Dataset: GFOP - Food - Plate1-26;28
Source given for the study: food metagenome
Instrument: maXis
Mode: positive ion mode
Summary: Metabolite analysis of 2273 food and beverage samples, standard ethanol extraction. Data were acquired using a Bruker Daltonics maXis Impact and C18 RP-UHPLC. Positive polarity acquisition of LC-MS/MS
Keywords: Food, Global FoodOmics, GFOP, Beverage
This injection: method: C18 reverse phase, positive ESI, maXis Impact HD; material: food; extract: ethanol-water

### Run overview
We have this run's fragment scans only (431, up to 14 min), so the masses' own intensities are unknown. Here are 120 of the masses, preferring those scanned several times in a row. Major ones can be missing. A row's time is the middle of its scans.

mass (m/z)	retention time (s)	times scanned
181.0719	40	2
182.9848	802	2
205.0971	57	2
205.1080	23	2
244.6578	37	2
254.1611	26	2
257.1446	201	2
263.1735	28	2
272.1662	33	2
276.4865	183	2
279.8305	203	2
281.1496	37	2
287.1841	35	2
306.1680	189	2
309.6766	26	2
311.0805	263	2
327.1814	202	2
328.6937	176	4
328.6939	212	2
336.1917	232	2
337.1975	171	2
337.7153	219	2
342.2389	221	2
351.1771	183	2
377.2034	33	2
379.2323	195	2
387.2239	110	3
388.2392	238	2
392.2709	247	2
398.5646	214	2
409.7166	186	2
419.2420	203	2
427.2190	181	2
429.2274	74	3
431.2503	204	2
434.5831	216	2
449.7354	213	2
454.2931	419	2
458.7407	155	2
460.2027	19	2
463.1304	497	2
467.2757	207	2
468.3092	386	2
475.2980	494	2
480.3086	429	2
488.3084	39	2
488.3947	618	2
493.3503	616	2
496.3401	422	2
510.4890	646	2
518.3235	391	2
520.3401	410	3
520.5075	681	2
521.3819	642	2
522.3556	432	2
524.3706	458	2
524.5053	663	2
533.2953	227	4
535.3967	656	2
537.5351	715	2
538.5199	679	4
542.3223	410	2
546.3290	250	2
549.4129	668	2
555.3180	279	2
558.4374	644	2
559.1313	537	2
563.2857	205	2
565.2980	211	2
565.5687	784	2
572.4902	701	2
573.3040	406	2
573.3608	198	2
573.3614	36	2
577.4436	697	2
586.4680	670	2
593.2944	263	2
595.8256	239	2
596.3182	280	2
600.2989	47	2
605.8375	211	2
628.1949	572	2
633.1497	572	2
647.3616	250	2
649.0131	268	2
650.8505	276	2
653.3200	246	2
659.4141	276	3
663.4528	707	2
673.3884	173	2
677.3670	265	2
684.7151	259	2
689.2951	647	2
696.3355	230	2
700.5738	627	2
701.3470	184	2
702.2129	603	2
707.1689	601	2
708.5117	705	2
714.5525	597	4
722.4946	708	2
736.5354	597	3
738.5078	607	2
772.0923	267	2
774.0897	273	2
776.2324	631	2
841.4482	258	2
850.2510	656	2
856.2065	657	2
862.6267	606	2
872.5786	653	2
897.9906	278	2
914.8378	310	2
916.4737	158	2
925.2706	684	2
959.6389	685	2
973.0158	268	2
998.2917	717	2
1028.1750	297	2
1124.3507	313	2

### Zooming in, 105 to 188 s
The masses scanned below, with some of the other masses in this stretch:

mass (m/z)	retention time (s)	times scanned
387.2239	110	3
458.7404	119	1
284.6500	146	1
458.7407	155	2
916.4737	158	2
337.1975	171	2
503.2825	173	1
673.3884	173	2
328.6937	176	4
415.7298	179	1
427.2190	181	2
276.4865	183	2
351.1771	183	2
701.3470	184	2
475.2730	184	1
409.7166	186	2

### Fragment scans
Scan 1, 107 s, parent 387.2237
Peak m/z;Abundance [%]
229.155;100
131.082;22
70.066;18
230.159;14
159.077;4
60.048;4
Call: Ion C17H31N4O6+, likely [M+H]+ of C17H30N4O6; structure open. Class: Polypeptides.
Chance of each structure for C17H30N4O6 [M+H]+: CC(C)CC(NC(=O)C1CCCN1C(=O)C(C)NC(=O)C(N)CO)C(=O)O (in silico) (0.05) | CCC(C)C(NC(=O)C1CCCN1C(=O)C(C)NC(=O)C(N)CO)C(=O)O (in silico) (0.05) | other (0.90)
Peak assignments: 229.155 C11H21N2O3+ (loss of C6H10N2O3) | 159.077 C6H11N2O3+ | 131.082 C5H11N2O2+ | 70.066 C4H8N+

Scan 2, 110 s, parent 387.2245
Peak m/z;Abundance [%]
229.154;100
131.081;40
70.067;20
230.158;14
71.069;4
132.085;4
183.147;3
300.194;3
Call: Ion C17H31N4O6+, likely [M+H]+ of C17H30N4O6; structure open. Class: Polypeptides.
Chance of each structure for C17H30N4O6 [M+H]+: CC(C)CC(NC(=O)C1CCCN1C(=O)C(C)NC(=O)C(N)CO)C(=O)O (in silico) (0.05) | CCC(C)C(NC(=O)C1CCCN1C(=O)C(C)NC(=O)C(N)CO)C(=O)O (in silico) (0.05) | other (0.90)
Peak assignments: 229.154 C11H21N2O3+ (loss of C6H10N2O3) | 131.081 C5H11N2O2+

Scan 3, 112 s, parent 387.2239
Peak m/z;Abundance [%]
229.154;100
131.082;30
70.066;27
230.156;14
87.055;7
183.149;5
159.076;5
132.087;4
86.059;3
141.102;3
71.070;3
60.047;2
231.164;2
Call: Ion C17H31N4O6+, likely [M+H]+ of C17H30N4O6; structure open. Class: Polypeptides.
Chance of each structure for C17H30N4O6 [M+H]+: CC(C)CC(NC(=O)C1CCCN1C(=O)C(C)NC(=O)C(N)CO)C(=O)O (in silico) (0.05) | CCC(C)C(NC(=O)C1CCCN1C(=O)C(C)NC(=O)C(N)CO)C(=O)O (in silico) (0.05) | other (0.90)
Peak assignments: 229.154 C11H21N2O3+ (loss of C6H10N2O3) | 183.149 C10H19N2O+ | 159.076 C6H11N2O3+ | 131.082 C5H11N2O2+ | 87.055 C3H7N2O+

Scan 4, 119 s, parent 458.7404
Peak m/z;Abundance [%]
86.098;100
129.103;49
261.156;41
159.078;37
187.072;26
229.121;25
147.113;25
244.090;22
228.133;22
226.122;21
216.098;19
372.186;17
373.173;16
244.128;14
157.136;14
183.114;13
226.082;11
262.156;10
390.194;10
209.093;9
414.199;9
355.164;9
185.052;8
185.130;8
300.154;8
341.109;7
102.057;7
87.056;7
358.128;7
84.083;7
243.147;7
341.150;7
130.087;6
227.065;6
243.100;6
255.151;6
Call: Low-mass fragments fit 147.113 C6H15N2O2+, 129.103 C6H13N2O+.

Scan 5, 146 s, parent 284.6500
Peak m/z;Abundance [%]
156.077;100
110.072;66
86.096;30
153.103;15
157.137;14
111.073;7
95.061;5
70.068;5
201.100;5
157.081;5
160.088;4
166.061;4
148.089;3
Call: No annotation.

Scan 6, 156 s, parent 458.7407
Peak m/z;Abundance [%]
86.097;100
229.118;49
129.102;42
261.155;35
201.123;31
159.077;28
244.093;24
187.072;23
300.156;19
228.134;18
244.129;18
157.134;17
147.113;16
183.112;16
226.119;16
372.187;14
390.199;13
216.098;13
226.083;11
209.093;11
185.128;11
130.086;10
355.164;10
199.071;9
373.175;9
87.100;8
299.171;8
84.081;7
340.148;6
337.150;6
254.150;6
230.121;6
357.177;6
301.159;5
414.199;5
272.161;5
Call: Low-mass fragments fit 157.134 C8H17N2O+, 147.113 C6H15N2O2+, 129.102 C6H13N2O+, 86.097 C5H12N+, 84.081 C5H10N+.

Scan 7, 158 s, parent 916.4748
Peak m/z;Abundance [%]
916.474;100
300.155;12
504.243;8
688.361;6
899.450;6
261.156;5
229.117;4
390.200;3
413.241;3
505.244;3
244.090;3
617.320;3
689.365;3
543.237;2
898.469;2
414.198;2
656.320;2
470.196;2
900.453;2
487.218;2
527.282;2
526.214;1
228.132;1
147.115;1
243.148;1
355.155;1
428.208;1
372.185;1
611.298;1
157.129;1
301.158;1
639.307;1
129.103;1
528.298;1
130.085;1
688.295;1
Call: Tentatively CCC(C)C(N)C(=O)NC(CC(=O)O)C(=O)NC(C)C(=O)NC(CC(C)C)C(=O)NC(CC(N)=O)C(=O)NC(CCC(=O)O)C(=O)NC(CC(N)=O)C(=O)NC(CCCCN)C(=O)O or a related isomer (C38H65N11O15, [M+H]+).
Chance of each structure for C38H65N11O15 [M+H]+: CCC(C)C(N)C(=O)NC(CC(=O)O)C(=O)NC(C)C(=O)NC(CC(C)C)C(=O)NC(CC(N)=O)C(=O)NC(CCC(=O)O)C(=O)NC(CC(N)=O)C(=O)NC(CCCCN)C(=O)O (0.44) | other (0.56)
Peak assignments: 916.474 C38H66N11O15+ (precursor) | 899.450 C38H63N10O15+ (loss of NH3) | 543.237 C17H35N8O12+ | 300.155 C13H22N3O5+ | 261.156 C10H21N4O4+ | 243.148 C13H17N5+• | 229.117 C8H15N5O3+• | 129.103 C6H13N2O+

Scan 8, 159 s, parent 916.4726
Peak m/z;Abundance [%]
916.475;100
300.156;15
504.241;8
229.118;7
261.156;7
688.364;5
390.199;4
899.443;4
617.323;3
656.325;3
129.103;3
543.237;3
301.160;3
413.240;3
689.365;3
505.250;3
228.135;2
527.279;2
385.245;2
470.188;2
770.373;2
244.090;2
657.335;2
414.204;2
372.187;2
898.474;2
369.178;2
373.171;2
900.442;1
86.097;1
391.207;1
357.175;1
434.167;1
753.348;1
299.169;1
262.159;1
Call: Ion C38H66N11O15+, likely [M+H]+ of C38H65N11O15; structure open.
Chance of each structure for C38H65N11O15 [M+H]+: CCC(C)C(N)C(=O)NC(CC(=O)O)C(=O)NC(C)C(=O)NC(CC(C)C)C(=O)NC(CC(N)=O)C(=O)NC(CCC(=O)O)C(=O)NC(CC(N)=O)C(=O)NC(CCCCN)C(=O)O (0.44) | other (0.56)
Peak assignments: 916.475 C38H66N11O15+ (precursor) | 900.442 C37H62N11O15+ (loss of CH4) | 899.443 C38H63N10O15+ (loss of NH3) | 543.237 C17H35N8O12+ | 261.156 C10H21N4O4+ | 229.118 C10H17N2O4+ | 228.135 C10H18N3O3+ | 129.103 C6H13N2O+ | 86.097 C5H12N+

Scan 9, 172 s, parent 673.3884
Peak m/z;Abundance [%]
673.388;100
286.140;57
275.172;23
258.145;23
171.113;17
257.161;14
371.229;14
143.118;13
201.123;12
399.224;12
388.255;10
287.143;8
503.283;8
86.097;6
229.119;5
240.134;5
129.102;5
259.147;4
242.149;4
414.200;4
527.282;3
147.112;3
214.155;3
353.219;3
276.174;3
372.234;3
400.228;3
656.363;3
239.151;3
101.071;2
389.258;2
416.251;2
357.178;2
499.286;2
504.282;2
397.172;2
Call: Tentatively CCC(C)C(NC(=O)C(CC(=O)O)NC(=O)C(CC(C)C)NC(=O)CN)C(=O)NC(CCC(N)=O)C(=O)NC(CCCCN)C(=O)O or a related isomer (C29H52N8O10, [M+H]+). Class: Carboxylic acids and derivatives.
Chance of each structure for C29H52N8O10 [M+H]+: CCC(C)C(NC(=O)C(CC(=O)O)NC(=O)C(CC(C)C)NC(=O)CN)C(=O)NC(CCC(N)=O)C(=O)NC(CCCCN)C(=O)O (0.35) | other (0.65)
Peak assignments: 673.388 C29H53N8O10+ (precursor) | 656.363 C29H50N7O10+ (loss of NH3) | 527.282 C23H39N6O8+ (loss of C6H14N2O2) | 388.255 C17H34N5O5+ | 258.145 C11H20N3O4+ | 257.161 C11H21N4O3+ | 242.149 C11H20N3O3+ | 240.134 C11H18N3O3+ | 239.151 C11H19N4O2+ | 214.155 C10H20N3O2+ | 201.123 C9H17N2O3+ | 171.113 C8H15N2O2+ | 147.112 C6H15N2O2+ | 143.118 C7H15N2O+ | 129.102 C6H13N2O+ | 86.097 C5H12N+

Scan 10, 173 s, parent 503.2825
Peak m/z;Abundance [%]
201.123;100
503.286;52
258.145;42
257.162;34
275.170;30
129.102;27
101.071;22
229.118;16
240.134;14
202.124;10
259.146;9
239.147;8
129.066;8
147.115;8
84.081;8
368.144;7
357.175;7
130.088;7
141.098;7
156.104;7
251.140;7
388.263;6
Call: Low-mass fragments fit 129.102 C6H13N2O+, 129.066 C5H9N2O2+, 101.071 C4H9N2O+, 84.081 C5H10N+.

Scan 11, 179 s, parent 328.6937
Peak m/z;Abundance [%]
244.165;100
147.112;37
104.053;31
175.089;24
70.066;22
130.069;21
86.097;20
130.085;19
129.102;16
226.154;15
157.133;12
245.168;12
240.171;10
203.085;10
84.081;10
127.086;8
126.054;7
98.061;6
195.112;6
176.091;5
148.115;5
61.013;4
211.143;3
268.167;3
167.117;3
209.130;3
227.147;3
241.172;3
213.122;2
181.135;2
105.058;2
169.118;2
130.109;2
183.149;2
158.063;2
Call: Low-mass fragments fit 86.097 C5H12N+, 84.081 C5H10N+.

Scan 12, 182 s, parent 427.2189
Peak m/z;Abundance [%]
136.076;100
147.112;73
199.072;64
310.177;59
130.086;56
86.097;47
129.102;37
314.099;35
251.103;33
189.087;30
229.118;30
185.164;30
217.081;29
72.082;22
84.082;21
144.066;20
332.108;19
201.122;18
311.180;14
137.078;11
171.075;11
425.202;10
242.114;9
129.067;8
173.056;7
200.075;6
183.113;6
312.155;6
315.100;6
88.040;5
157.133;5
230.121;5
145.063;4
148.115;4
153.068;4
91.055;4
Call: Best ion formula, uncertain: C19H31N4O7+.
Peak assignments: 314.099 C12H16N3O7+ (loss of C7H15N) | 312.155 C14H22N3O5+ (loss of C5H9NO2) | 251.103 C12H15N2O4+ (loss of C7H16N2O3) | 242.114 C10H16N3O4+ (loss of C9H15NO3) | 229.118 C10H17N2O4+ (loss of C9H14N2O3) | 217.081 C8H13N2O5+ | 201.122 C9H17N2O3+ | 199.072 C8H11N2O4+ | 189.087 C7H13N2O4+ | 185.164 C10H21N2O+ | 183.113 C9H15N2O2+ | 173.056 C6H9N2O4+ | 157.133 C8H17N2O+ | 147.112 C6H15N2O2+ | 144.066 C6H10NO3+ | 136.076 C8H10NO+ | 130.086 C6H12NO2+ | 129.102 C6H13N2O+ | 129.067 C5H9N2O2+ | 91.055 C7H7+ | 88.040 C3H6NO2+ | 86.097 C5H12N+ | 84.082 C5H10N+

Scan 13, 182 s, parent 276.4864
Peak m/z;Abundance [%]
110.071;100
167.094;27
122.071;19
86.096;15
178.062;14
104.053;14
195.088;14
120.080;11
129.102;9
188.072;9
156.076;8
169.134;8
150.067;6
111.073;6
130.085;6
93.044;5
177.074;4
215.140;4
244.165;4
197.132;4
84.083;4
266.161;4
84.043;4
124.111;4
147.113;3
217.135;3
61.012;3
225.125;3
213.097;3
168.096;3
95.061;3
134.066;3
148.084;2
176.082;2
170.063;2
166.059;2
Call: Unassigned.

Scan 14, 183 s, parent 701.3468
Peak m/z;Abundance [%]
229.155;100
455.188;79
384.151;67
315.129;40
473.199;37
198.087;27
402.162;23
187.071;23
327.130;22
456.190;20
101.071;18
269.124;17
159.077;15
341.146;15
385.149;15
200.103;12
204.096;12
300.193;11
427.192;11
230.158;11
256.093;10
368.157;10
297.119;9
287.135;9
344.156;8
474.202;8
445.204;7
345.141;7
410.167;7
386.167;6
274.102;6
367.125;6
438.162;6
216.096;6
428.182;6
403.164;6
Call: Ion C29H49N8O12+, likely [M+H]+ of C29H48N8O12; structure open. Class: Polypeptides.
Chance of each structure for C29H48N8O12 [M+H]+: CC(C)CC(NC(=O)C1CCCN1C(=O)C(C)NC(=O)C(CO)NC(=O)C(CCC(N)=O)NC(=O)C(C)NC(=O)C(N)CC(=O)O)C(=O)O (0.30) | other (0.70)
Peak assignments: 473.199 C18H29N6O9+ | 368.157 C15H22N5O6+ | 229.155 C11H21N2O3+ | 200.103 C8H14N3O3+ | 198.087 C8H12N3O3+ | 187.071 C7H11N2O4+ | 159.077 C6H11N2O3+ | 101.071 C4H9N2O+

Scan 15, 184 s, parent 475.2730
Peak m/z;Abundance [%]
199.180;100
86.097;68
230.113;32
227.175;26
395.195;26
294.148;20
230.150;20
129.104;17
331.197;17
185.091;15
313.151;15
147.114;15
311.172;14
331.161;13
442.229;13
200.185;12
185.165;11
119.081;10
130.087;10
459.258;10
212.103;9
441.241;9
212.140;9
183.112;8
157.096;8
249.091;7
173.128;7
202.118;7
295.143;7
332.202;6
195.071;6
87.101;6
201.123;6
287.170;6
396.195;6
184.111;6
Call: Low-mass fragments fit 119.081 C4H11N2O2+, 86.097 C5H12N+.

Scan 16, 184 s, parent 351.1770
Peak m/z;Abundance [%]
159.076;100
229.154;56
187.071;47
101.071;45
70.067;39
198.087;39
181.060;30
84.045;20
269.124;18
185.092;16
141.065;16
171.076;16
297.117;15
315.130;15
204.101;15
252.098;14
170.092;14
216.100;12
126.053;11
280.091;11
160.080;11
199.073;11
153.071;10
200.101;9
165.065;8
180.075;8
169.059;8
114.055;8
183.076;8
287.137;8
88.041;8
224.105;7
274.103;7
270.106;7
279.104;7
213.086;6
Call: Low-mass fragments fit 171.076 C7H11N2O3+, 170.092 C7H12N3O2+, 159.076 C6H11N2O3+, 141.065 C6H9N2O2+, 114.055 C5H8NO2+, 101.071 C4H9N2O+.

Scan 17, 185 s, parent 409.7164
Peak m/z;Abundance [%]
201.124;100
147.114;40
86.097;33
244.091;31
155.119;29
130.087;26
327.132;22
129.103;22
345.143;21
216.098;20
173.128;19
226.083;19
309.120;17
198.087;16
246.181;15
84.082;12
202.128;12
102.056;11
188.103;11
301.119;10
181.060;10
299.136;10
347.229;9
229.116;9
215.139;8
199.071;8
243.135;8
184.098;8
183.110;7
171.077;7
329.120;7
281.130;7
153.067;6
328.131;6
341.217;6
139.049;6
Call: Low-mass fragments fit 171.077 C7H11N2O3+, 129.103 C6H13N2O+.

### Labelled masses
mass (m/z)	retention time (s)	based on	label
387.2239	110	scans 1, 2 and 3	probably C17H30N4O6 [M+H]+
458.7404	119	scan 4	unlabelled
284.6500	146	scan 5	unlabelled
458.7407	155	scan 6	unlabelled
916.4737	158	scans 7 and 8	tentatively CCC(C)C(N)C(=O)NC(CC(=O)O)C(=O)NC(C)C(=O)NC(CC(C)C)C(=O)NC(CC(N)=O)C(=O)NC(CCC(=O)O)C(=O)NC(CC(N)=O)C(=O)NC(CCCCN)C(=O)O or an isomer, C38H65N11O15 [M+H]+
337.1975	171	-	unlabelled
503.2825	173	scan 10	unlabelled
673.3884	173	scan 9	tentatively CCC(C)C(NC(=O)C(CC(=O)O)NC(=O)C(CC(C)C)NC(=O)CN)C(=O)NC(CCC(N)=O)C(=O)NC(CCCCN)C(=O)O or an isomer, C29H52N8O10 [M+H]+
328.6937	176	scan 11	unlabelled
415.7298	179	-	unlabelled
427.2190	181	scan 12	tentatively C19H31N4O7+
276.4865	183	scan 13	unlabelled
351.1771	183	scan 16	unlabelled
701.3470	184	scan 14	probably C29H48N8O12 [M+H]+
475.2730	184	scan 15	unlabelled
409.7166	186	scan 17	unlabelled